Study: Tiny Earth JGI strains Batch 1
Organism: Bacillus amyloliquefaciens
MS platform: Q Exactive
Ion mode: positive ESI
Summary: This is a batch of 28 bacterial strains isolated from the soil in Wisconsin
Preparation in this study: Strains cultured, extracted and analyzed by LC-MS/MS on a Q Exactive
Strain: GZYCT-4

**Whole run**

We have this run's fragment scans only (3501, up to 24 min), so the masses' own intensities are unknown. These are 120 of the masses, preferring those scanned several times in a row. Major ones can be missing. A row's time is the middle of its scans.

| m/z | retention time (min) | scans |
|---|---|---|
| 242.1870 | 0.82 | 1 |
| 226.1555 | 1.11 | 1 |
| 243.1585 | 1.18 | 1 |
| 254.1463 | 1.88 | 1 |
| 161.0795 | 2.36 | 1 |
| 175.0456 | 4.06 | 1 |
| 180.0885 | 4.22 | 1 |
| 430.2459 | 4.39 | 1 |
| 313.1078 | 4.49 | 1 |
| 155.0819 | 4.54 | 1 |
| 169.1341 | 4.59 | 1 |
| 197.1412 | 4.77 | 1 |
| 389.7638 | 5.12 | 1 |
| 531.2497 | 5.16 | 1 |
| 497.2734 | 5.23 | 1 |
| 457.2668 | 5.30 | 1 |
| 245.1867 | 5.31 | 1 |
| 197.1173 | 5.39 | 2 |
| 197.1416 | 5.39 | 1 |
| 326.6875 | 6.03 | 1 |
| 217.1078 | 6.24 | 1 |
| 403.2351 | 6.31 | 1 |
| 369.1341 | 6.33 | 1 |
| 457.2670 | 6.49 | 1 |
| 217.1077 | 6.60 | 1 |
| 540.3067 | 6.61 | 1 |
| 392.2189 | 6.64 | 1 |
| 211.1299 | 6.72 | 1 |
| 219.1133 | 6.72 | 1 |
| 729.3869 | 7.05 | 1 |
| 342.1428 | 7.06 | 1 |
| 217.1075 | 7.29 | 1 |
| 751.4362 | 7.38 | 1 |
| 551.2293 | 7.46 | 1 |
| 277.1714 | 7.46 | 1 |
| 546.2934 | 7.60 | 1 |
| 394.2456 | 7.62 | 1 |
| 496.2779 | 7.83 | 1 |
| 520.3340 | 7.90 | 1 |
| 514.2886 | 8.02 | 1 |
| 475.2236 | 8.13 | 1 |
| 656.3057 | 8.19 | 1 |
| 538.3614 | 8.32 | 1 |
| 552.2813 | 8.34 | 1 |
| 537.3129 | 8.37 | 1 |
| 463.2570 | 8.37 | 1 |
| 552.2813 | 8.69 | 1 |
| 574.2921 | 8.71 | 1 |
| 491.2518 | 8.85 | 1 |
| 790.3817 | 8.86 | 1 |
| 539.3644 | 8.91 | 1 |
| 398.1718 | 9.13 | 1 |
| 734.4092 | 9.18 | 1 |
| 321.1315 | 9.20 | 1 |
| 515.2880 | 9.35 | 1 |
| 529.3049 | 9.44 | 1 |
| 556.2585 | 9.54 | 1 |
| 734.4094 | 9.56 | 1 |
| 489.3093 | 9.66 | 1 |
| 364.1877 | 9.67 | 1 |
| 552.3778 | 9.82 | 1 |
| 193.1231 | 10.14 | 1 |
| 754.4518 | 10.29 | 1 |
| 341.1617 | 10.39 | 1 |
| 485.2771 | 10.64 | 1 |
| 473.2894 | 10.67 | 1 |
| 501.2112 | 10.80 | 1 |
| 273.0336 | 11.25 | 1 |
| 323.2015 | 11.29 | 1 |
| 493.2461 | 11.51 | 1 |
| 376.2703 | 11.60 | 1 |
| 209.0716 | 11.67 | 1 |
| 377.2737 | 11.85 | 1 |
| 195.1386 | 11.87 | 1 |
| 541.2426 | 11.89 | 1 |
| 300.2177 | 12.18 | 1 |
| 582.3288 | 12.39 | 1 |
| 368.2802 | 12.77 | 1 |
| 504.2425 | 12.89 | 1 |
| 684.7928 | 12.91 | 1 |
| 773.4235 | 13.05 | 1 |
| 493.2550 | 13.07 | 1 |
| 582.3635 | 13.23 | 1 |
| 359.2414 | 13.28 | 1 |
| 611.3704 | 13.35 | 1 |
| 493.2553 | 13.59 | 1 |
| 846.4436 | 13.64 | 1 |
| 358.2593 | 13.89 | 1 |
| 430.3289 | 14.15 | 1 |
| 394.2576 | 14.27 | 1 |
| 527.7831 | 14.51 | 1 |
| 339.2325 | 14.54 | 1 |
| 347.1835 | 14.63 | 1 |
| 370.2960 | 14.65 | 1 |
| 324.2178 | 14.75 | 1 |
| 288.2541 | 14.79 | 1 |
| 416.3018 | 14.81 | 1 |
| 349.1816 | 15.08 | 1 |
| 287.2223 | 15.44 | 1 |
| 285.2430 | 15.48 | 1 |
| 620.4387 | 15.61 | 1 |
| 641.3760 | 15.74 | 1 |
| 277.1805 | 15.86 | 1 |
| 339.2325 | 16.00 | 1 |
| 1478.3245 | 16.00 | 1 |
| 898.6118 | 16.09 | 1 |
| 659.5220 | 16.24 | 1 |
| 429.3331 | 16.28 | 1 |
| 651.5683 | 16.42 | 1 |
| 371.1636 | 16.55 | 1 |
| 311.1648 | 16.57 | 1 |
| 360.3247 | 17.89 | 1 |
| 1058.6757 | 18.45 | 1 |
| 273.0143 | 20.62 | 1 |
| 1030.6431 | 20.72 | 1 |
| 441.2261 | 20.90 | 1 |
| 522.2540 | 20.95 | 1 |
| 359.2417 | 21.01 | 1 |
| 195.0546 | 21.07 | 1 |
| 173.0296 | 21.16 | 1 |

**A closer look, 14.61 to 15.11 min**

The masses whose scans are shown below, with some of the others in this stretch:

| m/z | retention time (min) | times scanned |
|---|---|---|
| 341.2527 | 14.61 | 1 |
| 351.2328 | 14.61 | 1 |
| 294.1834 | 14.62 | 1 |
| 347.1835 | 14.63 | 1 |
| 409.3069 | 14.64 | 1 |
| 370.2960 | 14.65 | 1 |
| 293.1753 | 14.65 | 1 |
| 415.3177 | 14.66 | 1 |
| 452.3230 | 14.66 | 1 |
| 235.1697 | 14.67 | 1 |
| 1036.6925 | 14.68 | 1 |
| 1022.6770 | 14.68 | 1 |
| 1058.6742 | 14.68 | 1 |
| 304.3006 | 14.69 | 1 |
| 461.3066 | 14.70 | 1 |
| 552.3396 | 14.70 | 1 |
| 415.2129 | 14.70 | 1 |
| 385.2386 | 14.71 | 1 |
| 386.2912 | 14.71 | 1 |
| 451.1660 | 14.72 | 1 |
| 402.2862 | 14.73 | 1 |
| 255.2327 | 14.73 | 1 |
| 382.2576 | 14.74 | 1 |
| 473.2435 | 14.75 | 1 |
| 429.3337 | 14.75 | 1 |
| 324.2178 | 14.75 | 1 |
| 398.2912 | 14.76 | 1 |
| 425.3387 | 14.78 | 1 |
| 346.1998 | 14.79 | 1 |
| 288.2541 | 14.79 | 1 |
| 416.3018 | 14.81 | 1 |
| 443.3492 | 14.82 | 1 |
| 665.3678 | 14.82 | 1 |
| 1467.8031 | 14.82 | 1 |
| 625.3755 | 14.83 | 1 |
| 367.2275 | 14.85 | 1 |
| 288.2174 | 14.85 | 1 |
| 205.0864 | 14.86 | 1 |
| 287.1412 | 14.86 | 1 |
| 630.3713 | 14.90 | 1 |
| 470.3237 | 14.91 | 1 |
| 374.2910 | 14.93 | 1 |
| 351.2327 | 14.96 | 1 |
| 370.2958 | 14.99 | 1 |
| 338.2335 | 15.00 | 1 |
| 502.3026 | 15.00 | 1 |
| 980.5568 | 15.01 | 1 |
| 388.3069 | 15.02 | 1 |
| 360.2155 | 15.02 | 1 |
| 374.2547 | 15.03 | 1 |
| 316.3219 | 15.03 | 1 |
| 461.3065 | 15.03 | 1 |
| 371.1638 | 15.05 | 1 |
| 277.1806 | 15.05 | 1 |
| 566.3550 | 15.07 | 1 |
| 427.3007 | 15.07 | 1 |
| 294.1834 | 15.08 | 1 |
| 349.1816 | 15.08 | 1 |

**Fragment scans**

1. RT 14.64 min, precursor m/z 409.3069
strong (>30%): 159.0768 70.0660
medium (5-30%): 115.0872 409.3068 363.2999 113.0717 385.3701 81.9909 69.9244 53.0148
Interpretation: Ion formula probably C23H41N2O4+.
Peak formulas, by exact mass: 70.0660 C4H8N+; 113.0717 C5H9N2O+; 115.0872 C5H11N2O+; 159.0768 C6H11N2O3+; 409.3068 C23H41N2O4+ (precursor)

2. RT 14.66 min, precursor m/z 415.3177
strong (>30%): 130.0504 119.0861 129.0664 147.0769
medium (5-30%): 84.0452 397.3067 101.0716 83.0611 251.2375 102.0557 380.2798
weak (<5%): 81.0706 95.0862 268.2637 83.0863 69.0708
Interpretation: Likely formula C22H42N2O5 ([M+H]+, ion C22H43N2O5+).
Peak formulas, by exact mass: 81.0706 C6H9+; 83.0611 C4H7N2+; 84.0452 C4H6NO+; 101.0716 C4H9N2O+; 102.0557 C4H8NO2+; 119.0861 C9H11+; 129.0664 C5H9N2O2+; 130.0504 C5H8NO3+; 147.0769 C5H11N2O3+; 251.2375 C17H31O+; 397.3067 C22H41N2O4+ (H2O lost)
Possible structures for C22H42N2O5 [M+H]+ (probability): CCCCCCCCCCCCCCC(O)CC(=O)NC(CCC(N)=O)C(=O)O (in silico): 0.14; none of these: 0.86

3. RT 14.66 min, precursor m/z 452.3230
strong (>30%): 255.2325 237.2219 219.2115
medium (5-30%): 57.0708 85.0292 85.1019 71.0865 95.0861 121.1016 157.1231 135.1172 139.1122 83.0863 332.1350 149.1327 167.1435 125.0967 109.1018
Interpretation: Likely formula C22H42O8 ([M+NH4]+, ion C22H46NO8+). Class: Fatty Acyls.
Peak formulas, by exact mass: 57.0708 C4H9+; 71.0865 C5H11+; 83.0863 C6H11+; 85.0292 C4H5O2+; 85.1019 C6H13+; 95.0861 C7H11+; 109.1018 C8H13+; 121.1016 C9H13+; 125.0967 C8H13O+; 135.1172 C10H15+; 139.1122 C9H15O+; 149.1327 C11H17+; 157.1231 C9H17O2+; 167.1435 C11H19O+; 219.2115 C16H27+; 237.2219 C16H29O+; 255.2325 C16H31O2+

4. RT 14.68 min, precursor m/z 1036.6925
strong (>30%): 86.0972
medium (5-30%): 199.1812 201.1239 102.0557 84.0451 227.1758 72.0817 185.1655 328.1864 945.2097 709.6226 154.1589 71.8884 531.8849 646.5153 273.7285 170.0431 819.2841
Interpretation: Likely formula C53H93N7O13 ([M+H]+, ion C53H94N7O13+).
Peak formulas, by exact mass: 72.0817 C4H10N+; 84.0451 C4H6NO+; 86.0972 C5H12N+; 102.0557 C4H8NO2+; 154.1589 C10H20N+; 185.1655 C10H21N2O+; 199.1812 C11H23N2O+; 201.1239 C9H17N2O3+; 227.1758 C12H23N2O2+; 709.6226 C41H81N4O5+

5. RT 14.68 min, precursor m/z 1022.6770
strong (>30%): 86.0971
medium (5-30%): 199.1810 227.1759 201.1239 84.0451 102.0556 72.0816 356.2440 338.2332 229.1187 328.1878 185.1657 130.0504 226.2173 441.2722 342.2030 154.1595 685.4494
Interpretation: Likely formula C52H91N7O13 ([M+H]+, ion C52H92N7O13+).
Peak formulas, by exact mass: 72.0816 C4H10N+; 84.0451 C4H6NO+; 86.0971 C5H12N+; 102.0556 C4H8NO2+; 130.0504 C5H8NO3+; 154.1595 C10H20N+; 185.1657 C10H21N2O+; 199.1810 C11H23N2O+; 201.1239 C9H17N2O3+; 226.2173 C14H28NO+; 227.1759 C12H23N2O2+; 229.1187 C10H17N2O4+; 328.1878 C15H26N3O5+; 338.2332 C19H32NO4+; 342.2030 C16H28N3O5+; 356.2440 C19H34NO5+

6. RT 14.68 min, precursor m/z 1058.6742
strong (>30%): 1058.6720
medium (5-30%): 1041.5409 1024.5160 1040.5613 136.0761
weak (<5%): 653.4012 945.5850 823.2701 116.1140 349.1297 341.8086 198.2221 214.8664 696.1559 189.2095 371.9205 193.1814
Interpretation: Ion formula probably C53H93N7NaO13+.

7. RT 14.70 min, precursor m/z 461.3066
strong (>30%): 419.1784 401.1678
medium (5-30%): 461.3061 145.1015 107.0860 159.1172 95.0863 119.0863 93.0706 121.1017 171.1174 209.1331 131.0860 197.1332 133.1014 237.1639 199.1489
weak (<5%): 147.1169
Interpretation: Small ions: 171.1174 C13H15+, 159.1172 C12H15+, 145.1015 C11H13+, 133.1014 C10H13+, 131.0860 C10H11+, 121.1017 C9H13+, 119.0863 C9H11+, 107.0860 C8H11+, 95.0863 C7H11+, 93.0706 C7H9+. No formula scored well. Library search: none.

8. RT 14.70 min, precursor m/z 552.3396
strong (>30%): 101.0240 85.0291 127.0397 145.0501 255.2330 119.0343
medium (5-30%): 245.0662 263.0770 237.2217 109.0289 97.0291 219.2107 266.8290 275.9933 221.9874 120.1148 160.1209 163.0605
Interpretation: Likely formula C26H46O11 ([M+NH4]+, ion C26H50NO11+).
Peak formulas, by exact mass: 85.0291 C4H5O2+; 97.0291 C5H5O2+; 101.0240 C4H5O3+; 109.0289 C6H5O2+; 119.0343 C4H7O4+; 127.0397 C6H7O3+; 145.0501 C6H9O4+; 163.0605 C6H11O5+; 219.2107 C16H27+; 237.2217 C16H29O+; 245.0662 C10H13O7+; 255.2330 C16H31O2+; 263.0770 C10H15O8+

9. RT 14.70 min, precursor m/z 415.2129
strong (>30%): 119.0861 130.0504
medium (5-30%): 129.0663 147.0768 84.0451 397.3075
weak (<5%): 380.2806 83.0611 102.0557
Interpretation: Small ions: 147.0768 C5H11N2O3+, 130.0504 C5H8NO3+, 129.0663 C5H9N2O2+, 119.0861 C9H11+, 84.0451 C4H6NO+. No formula scored well. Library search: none.

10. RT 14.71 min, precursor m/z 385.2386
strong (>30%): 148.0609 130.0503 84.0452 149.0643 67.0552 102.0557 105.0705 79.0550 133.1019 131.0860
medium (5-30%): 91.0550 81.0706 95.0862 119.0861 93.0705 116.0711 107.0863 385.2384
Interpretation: Likely formula C24H32O4 ([M+H]+, ion C24H33O4+).
Peak formulas, by exact mass: 67.0552 C5H7+; 79.0550 C6H7+; 81.0706 C6H9+; 91.0550 C7H7+; 93.0705 C7H9+; 95.0862 C7H11+; 105.0705 C8H9+; 107.0863 C8H11+; 119.0861 C9H11+; 131.0860 C10H11+; 133.1019 C10H13+; 385.2384 C24H33O4+ (precursor)
Possible structures (probability): Etynodiol diacetate, C#CC1(OC(C)=O)CCC2C3CCC4=CC(OC(C)=O)CCC4C3CCC21C as [M+H]+: 0.33; Resibufogenin, CC12CCC(O)CC1CCC1C2CCC2(C)C(c3ccc(=O)oc3)CC3OC312 as [M+H]+: 0.18; 12alpha-hydroxybufalin, CC12CCC(O)CC1CCC1C2CC(O)C2(C)C(c3ccc(=O)oc3)CCC12O as [M+H-H2O]+: 0.05; none of these: 0.44

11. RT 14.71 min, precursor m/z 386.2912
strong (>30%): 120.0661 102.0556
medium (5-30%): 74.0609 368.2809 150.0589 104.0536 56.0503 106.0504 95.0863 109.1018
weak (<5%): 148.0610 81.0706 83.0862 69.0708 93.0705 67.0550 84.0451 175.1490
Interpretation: Likely formula C21H39NO5 ([M+H]+, ion C21H40NO5+). Class: Carboxylic acids and derivatives.
Peak formulas, by exact mass: 56.0503 C3H6N+; 74.0609 C3H8NO+; 81.0706 C6H9+; 95.0863 C7H11+; 102.0556 C4H8NO2+; 106.0504 C3H8NO3+; 109.1018 C8H13+; 120.0661 C4H10NO3+; 148.0610 C5H10NO4+; 368.2809 C21H38NO4+ (H2O lost)

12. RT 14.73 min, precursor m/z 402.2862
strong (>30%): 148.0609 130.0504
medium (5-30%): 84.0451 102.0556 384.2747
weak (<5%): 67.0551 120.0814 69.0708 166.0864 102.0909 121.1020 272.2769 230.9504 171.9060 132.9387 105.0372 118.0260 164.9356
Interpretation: Likely formula C21H39NO6 ([M+H]+, ion C21H40NO6+). Class: Carboxylic acids and derivatives.
Peak formulas, by exact mass: 84.0451 C4H6NO+; 102.0556 C4H8NO2+; 130.0504 C5H8NO3+; 148.0609 C5H10NO4+
Possible structures for C21H39NO6 [M+H]+ (probability): 3-hydroxyhexadecanoyl glutamic acid, CCCCCCCCCCCCCC(O)CC(=O)NC(CCC(=O)O)C(=O)O (in silico): 0.11; 2-(16-hydroxyhexadecanoylamino)pentanedioic acid, O=C(O)CCC(NC(=O)CCCCCCCCCCCCCCCO)C(=O)O: 0.09; none of these: 0.80

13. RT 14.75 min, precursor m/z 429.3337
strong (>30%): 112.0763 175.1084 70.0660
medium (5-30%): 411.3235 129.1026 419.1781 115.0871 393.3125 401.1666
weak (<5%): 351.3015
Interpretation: Likely formula C23H44N2O5 ([M+H]+, ion C23H45N2O5+). Class: Carboxylic acids and derivatives.
Peak formulas, by exact mass: 70.0660 C4H8N+; 112.0763 C6H10NO+; 115.0871 C5H11N2O+; 129.1026 C6H13N2O+; 175.1084 C7H15N2O3+; 393.3125 C23H41N2O3+ (2 H2O lost); 411.3235 C23H43N2O4+ (H2O lost)
Possible structures for C23H44N2O5 [M+H]+ (probability): CCCCCCCCCCCCCC(O)CC(=O)NC(CCCNC(C)=O)C(=O)O (in silico): 0.10; CCCCCCCCCCCCCC(O)CC(=O)NCCCC(NC(C)=O)C(=O)O (in silico): 0.05; none of these: 0.85

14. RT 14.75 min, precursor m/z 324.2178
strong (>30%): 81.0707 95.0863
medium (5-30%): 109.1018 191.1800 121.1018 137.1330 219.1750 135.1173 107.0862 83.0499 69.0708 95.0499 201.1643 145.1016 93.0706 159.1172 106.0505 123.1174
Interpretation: Composition C18H30NO4+; not identified further.
Peak formulas, by exact mass: 69.0708 C5H9+; 81.0707 C6H9+; 83.0499 C5H7O+; 93.0706 C7H9+; 95.0499 C6H7O+; 95.0863 C7H11+; 106.0505 C3H8NO3+; 107.0862 C8H11+; 109.1018 C8H13+; 121.1018 C9H13+; 123.1174 C9H15+; 135.1173 C10H15+; 137.1330 C10H17+; 145.1016 C11H13+; 159.1172 C12H15+; 191.1800 C14H23+; 201.1643 C15H21+; 219.1750 C15H23O+

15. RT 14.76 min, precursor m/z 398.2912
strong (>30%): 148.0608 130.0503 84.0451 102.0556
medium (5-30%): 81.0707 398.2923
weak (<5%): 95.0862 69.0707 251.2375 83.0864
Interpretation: Composition C22H40NO5+; not identified further.
Peak formulas, by exact mass: 81.0707 C6H9+; 84.0451 C4H6NO+; 95.0862 C7H11+; 102.0556 C4H8NO2+; 130.0503 C5H8NO3+; 148.0608 C5H10NO4+; 398.2923 C22H40NO5+ (precursor)

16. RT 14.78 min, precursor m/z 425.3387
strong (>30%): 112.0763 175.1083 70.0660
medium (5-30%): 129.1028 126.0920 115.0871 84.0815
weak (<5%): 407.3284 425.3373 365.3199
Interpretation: Composition C24H45N2O4+; not identified further.
Peak formulas, by exact mass: 70.0660 C4H8N+; 84.0815 C5H10N+; 112.0763 C6H10NO+; 115.0871 C5H11N2O+; 126.0920 C7H12NO+; 129.1028 C6H13N2O+; 175.1083 C7H15N2O3+; 425.3373 C24H45N2O4+ (precursor)

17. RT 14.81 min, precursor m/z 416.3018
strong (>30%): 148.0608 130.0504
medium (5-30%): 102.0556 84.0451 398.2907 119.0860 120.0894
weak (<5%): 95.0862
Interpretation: Likely formula C22H41NO6 ([M+H]+, ion C22H42NO6+). Class: Carboxylic acids and derivatives.
Peak formulas, by exact mass: 84.0451 C4H6NO+; 95.0862 C7H11+; 102.0556 C4H8NO2+; 119.0860 C9H11+; 130.0504 C5H8NO3+; 148.0608 C5H10NO4+; 398.2907 C22H40NO5+ (H2O lost)
Possible structures for C22H41NO6 [M+H]+ (probability): CCCCCCCCCCCCCCC(O)CC(=O)NC(CCC(=O)O)C(=O)O (in silico): 0.19; none of these: 0.81

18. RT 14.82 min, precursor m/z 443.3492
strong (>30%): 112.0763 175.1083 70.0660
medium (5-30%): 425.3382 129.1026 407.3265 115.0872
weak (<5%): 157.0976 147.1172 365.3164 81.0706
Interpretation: Likely formula C24H46N2O5 ([M+H]+, ion C24H47N2O5+).
Peak formulas, by exact mass: 70.0660 C4H8N+; 112.0763 C6H10NO+; 115.0872 C5H11N2O+; 129.1026 C6H13N2O+; 175.1083 C7H15N2O3+; 425.3382 C24H45N2O4+ (H2O lost)
Possible structures for C24H46N2O5 [M+H]+ (probability): CCCCCCCCCCCCCCC(O)CC(=O)NCCCC(NC(C)=O)C(=O)O (in silico): 0.11; CCCCCCCCCCCCCCC(O)CC(=O)NC(CCCNC(C)=O)C(=O)O (in silico): 0.10; none of these: 0.79

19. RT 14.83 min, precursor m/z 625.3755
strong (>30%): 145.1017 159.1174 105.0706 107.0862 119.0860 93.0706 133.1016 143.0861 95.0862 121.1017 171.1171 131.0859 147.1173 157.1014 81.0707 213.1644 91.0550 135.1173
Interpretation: Ion formula probably C37H53O8+.
Peak formulas, by exact mass: 81.0707 C6H9+; 91.0550 C7H7+; 93.0706 C7H9+; 95.0862 C7H11+; 105.0706 C8H9+; 107.0862 C8H11+; 119.0860 C9H11+; 121.1017 C9H13+; 131.0859 C10H11+; 133.1016 C10H13+; 135.1173 C10H15+; 143.0861 C11H11+; 145.1017 C11H13+; 147.1173 C11H15+; 157.1014 C12H13+; 159.1174 C12H15+; 171.1171 C13H15+; 213.1644 C16H21+

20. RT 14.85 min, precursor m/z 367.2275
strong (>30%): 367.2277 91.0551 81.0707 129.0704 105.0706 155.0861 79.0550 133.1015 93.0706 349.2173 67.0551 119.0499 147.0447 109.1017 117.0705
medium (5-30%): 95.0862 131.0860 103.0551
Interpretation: Composition C24H31O3+; not identified further.
Peak formulas, by exact mass: 67.0551 C5H7+; 79.0550 C6H7+; 81.0707 C6H9+; 91.0551 C7H7+; 93.0706 C7H9+; 95.0862 C7H11+; 103.0551 C8H7+; 105.0706 C8H9+; 109.1017 C8H13+; 117.0705 C9H9+; 119.0499 C8H7O+; 129.0704 C10H9+; 131.0860 C10H11+; 133.1015 C10H13+; 147.0447 C9H7O2+; 155.0861 C12H11+; 349.2173 C24H29O2+ (H2O lost); 367.2277 C24H31O3+ (precursor)
Possible structures for C24H34O5 [M+H-2H2O]+ (probability): Macrolactin A, CC1CCCC=CC=CC(O)CC(O)CC=CC=CC(O)CC=CC=CC(=O)O1: 0.22; none of these: 0.78

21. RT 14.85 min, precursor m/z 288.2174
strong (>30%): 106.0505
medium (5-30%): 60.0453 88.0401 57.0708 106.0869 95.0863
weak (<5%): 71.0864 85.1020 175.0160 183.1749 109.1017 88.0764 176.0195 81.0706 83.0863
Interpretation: C15H29NO4, [M+H]+, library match (level 2). SMILES CCCCCCCCCCCC(=O)NC(CO)C(=O)O Branching and double-bond position are not determined by this spectrum.
Peak formulas, by exact mass: 57.0708 C4H9+; 60.0453 C2H6NO+; 71.0864 C5H11+; 81.0706 C6H9+; 83.0863 C6H11+; 85.1020 C6H13+; 88.0401 C3H6NO2+; 95.0863 C7H11+; 106.0505 C3H8NO3+; 106.0869 C4H12NO2+; 109.1017 C8H13+; 183.1749 C12H23O+

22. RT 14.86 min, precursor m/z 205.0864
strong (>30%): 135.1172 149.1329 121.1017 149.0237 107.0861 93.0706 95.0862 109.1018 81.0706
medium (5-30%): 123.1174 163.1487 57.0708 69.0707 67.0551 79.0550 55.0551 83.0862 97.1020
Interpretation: Composition C12H13O3+; not identified further.
Peak formulas, by exact mass: 55.0551 C4H7+; 57.0708 C4H9+; 67.0551 C5H7+; 69.0707 C5H9+; 79.0550 C6H7+; 81.0706 C6H9+; 93.0706 C7H9+; 107.0861 C8H11+ (C4H2O3 lost); 121.1017 C9H13+ (C3O3 lost); 149.0237 C8H5O3+ (C4H8 lost)

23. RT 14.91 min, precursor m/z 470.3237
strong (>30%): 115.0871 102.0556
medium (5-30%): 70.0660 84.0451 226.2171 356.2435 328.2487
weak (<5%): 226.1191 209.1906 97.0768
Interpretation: Likely formula C24H43N3O6 ([M+H]+, ion C24H44N3O6+).
Peak formulas, by exact mass: 70.0660 C4H8N+; 84.0451 C4H6NO+; 102.0556 C4H8NO2+; 115.0871 C5H11N2O+; 226.2171 C14H28NO+; 328.2487 C18H34NO4+; 356.2435 C19H34NO5+

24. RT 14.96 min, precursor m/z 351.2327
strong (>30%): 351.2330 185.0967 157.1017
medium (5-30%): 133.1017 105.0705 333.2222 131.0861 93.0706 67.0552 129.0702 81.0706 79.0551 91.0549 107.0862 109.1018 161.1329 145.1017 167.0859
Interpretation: Composition C24H31O2+; not identified further.
Peak formulas, by exact mass: 67.0552 C5H7+; 79.0551 C6H7+; 81.0706 C6H9+; 91.0549 C7H7+; 93.0706 C7H9+; 105.0705 C8H9+; 107.0862 C8H11+; 109.1018 C8H13+; 129.0702 C10H9+; 131.0861 C10H11+; 133.1017 C10H13+; 145.1017 C11H13+; 157.1017 C12H13+; 161.1329 C12H17+; 167.0859 C13H11+; 185.0967 C13H13O+; 333.2222 C24H29O+ (H2O lost); 351.2330 C24H31O2+ (precursor)

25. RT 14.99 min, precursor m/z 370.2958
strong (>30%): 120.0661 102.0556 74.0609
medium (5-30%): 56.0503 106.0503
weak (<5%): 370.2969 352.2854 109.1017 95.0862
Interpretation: FA 17:1 amide of threonine, C21H39NO4, [M+H]+ (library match).
Peak formulas, by exact mass: 56.0503 C3H6N+; 74.0609 C3H8NO+; 95.0862 C7H11+; 102.0556 C4H8NO2+; 109.1017 C8H13+; 120.0661 C4H10NO3+; 352.2854 C21H38NO3+ (H2O lost); 370.2969 C21H40NO4+ (precursor)

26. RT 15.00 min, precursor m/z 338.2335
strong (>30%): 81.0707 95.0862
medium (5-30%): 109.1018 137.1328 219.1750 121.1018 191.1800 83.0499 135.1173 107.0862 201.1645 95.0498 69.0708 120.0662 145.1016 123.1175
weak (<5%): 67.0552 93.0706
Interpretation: Composition C19H32NO4+; not identified further.
Peak formulas, by exact mass: 67.0552 C5H7+; 69.0708 C5H9+; 81.0707 C6H9+; 83.0499 C5H7O+; 93.0706 C7H9+; 95.0498 C6H7O+; 95.0862 C7H11+; 107.0862 C8H11+; 109.1018 C8H13+; 120.0662 C4H10NO3+; 121.1018 C9H13+; 123.1175 C9H15+; 135.1173 C10H15+; 137.1328 C10H17+; 145.1016 C11H13+; 191.1800 C14H23+; 201.1645 C15H21+; 219.1750 C15H23O+

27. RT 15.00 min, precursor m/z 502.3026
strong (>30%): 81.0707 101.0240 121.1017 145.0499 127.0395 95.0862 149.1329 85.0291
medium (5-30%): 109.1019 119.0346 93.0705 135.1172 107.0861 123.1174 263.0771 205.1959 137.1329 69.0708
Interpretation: Likely formula C25H40O9 ([M+NH4]+, ion C25H44NO9+).
Peak formulas, by exact mass: 69.0708 C5H9+; 81.0707 C6H9+; 85.0291 C4H5O2+; 93.0705 C7H9+; 95.0862 C7H11+; 101.0240 C4H5O3+; 107.0861 C8H11+; 109.1019 C8H13+; 119.0346 C4H7O4+; 121.1017 C9H13+; 123.1174 C9H15+; 127.0395 C6H7O3+; 135.1172 C10H15+; 137.1329 C10H17+; 145.0499 C6H9O4+; 149.1329 C11H17+; 205.1959 C15H25+; 263.0771 C10H15O8+

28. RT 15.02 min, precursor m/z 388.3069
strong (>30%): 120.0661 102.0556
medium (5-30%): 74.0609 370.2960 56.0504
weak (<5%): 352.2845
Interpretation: Likely formula C21H41NO5 ([M+H]+, ion C21H42NO5+).
Peak formulas, by exact mass: 56.0504 C3H6N+; 74.0609 C3H8NO+; 102.0556 C4H8NO2+; 120.0661 C4H10NO3+; 370.2960 C21H40NO4+ (H2O lost)

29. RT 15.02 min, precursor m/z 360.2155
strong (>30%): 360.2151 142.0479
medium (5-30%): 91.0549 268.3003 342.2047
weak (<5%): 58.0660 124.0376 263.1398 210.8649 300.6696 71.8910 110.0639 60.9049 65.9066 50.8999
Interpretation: Likely formula C19H31NO4 ([M+Na]+, ion C19H31NNaO4+).
Peak formulas, by exact mass: 58.0660 C3H8N+; 91.0549 C7H7+; 142.0479 C4H9NNaO3+; 342.2047 C19H29NNaO3+ (H2O lost); 360.2151 C19H31NNaO4+ (precursor)

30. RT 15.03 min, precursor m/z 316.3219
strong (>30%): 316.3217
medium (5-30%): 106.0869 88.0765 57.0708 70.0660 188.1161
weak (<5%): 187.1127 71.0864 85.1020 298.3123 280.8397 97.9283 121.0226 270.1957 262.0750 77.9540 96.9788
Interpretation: Composition C19H42NO2+; not identified further.
Peak formulas, by exact mass: 57.0708 C4H9+; 71.0864 C5H11+; 85.1020 C6H13+; 298.3123 C19H40NO+ (H2O lost); 316.3217 C19H42NO2+ (precursor)

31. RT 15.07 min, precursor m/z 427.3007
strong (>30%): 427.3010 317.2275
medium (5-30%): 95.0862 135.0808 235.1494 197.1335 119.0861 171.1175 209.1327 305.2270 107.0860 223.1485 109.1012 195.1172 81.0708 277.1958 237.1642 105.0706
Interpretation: Ion formula probably C31H39O+.
Peak formulas, by exact mass: 81.0708 C6H9+; 95.0862 C7H11+; 105.0706 C8H9+; 107.0860 C8H11+; 109.1012 C8H13+; 119.0861 C9H11+; 135.0808 C9H11O+; 171.1175 C13H15+; 195.1172 C15H15+; 197.1335 C15H17+; 209.1327 C16H17+; 223.1485 C17H19+; 235.1494 C18H19+; 237.1642 C18H21+; 277.1958 C21H25+; 305.2270 C23H29+; 317.2275 C24H29+; 427.3010 C31H39O+ (precursor)

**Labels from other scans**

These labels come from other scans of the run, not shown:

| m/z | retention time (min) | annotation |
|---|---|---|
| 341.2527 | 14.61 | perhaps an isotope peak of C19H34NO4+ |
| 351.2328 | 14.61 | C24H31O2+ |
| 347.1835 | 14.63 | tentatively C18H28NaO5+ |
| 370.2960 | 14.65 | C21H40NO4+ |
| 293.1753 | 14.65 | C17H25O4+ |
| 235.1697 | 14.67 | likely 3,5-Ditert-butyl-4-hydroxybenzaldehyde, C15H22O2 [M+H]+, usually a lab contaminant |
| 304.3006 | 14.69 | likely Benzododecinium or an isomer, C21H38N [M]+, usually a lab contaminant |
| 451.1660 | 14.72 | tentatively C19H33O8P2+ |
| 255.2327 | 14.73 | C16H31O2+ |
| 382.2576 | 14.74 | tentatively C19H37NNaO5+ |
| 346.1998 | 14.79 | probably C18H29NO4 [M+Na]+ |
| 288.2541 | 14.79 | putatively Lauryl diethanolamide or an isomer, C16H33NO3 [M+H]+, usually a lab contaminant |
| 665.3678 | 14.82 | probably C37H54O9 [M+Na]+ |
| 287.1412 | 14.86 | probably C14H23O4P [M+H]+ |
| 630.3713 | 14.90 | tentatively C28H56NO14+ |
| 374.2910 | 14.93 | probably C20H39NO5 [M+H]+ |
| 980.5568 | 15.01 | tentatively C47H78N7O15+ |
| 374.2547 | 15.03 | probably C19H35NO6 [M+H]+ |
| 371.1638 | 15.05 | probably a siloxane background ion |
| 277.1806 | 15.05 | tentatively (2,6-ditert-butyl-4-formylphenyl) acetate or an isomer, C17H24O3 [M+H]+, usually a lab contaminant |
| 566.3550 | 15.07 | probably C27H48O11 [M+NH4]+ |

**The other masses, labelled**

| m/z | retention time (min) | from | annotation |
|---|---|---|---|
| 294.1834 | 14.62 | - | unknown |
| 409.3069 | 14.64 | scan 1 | tentatively C23H41N2O4+ |
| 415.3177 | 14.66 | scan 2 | probably C22H42N2O5 [M+H]+ |
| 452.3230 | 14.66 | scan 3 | probably C22H42O8 [M+NH4]+ |
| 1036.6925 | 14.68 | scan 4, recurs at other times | probably C53H93N7O13 [M+H]+ (perhaps background, or a peak's tail) |
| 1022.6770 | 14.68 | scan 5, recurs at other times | probably C52H91N7O13 [M+H]+ (perhaps background, or a peak's tail) |
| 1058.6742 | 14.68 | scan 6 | tentatively C53H93N7NaO13+ |
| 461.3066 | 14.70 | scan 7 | unknown |
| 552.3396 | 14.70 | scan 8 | probably C26H46O11 [M+NH4]+ |
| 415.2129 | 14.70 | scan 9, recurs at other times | unknown (perhaps background, or a peak's tail) |
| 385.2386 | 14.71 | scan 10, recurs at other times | probably C24H32O4 [M+H]+ (perhaps background, or a peak's tail) |
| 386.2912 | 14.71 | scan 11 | probably C21H39NO5 [M+H]+ |
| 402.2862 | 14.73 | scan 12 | probably C21H39NO6 [M+H]+ |
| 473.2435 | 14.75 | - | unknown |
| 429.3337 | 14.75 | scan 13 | probably C23H44N2O5 [M+H]+ |
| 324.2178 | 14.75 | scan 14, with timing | probably [M+H]+ of the molecule that gives 346.1998 (C18H29NO4) |
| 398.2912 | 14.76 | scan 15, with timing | probably [M+H-H2O]+ of the molecule that gives 416.3018 (C22H41NO6) |
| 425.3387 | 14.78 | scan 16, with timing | probably [M+H-H2O]+ of the molecule that gives 443.3492 (C24H46N2O5) |
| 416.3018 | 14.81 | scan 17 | probably C22H41NO6 [M+H]+ |
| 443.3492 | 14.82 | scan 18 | probably C24H46N2O5 [M+H]+ |
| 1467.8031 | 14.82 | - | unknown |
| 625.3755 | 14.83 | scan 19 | tentatively C37H53O8+ |
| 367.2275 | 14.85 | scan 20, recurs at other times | C24H31O3+ (perhaps background, or a peak's tail) |
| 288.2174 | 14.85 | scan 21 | putatively CCCCCCCCCCCC(=O)NC(CO)C(=O)O or an isomer, C15H29NO4 [M+H]+ |
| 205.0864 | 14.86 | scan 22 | C12H13O3+ |
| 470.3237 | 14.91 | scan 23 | probably C24H43N3O6 [M+H]+ |
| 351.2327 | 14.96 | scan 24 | C24H31O2+ |
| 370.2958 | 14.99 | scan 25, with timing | putatively FA 17:1 amide of threonine, C21H39NO4 [M+H]+, though it may just be [M+H-H2O]+ of the molecule that gives 388.3069 (C21H41NO5) |
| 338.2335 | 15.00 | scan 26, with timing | probably [M+H]+ of the molecule that gives 360.2155 (C19H31NO4) |
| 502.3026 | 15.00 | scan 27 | probably C25H40O9 [M+NH4]+ |
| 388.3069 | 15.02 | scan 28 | probably C21H41NO5 [M+H]+ |
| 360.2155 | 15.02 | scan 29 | probably C19H31NO4 [M+Na]+ |
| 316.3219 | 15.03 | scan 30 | C19H42NO2+ |
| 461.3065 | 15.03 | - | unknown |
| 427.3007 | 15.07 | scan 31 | tentatively C31H39O+ |
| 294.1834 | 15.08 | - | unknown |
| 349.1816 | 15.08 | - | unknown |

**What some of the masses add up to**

- At 14.79 min, 2 masses probably come from one molecule, C18H29NO4: 346.1998 [M+Na]+ and 324.2178 [M+H]+.
- At 14.81 min, 2 masses probably come from one molecule, C22H41NO6: 416.3018 [M+H]+ and 398.2912 [M+H-H2O]+.
- At 14.82 min, 2 masses probably come from one molecule, C24H46N2O5: 443.3492 [M+H]+ and 425.3387 [M+H-H2O]+.
- At 15.02 min, 2 masses probably come from one molecule, C19H31NO4: 360.2155 [M+Na]+ and 338.2335 [M+H]+.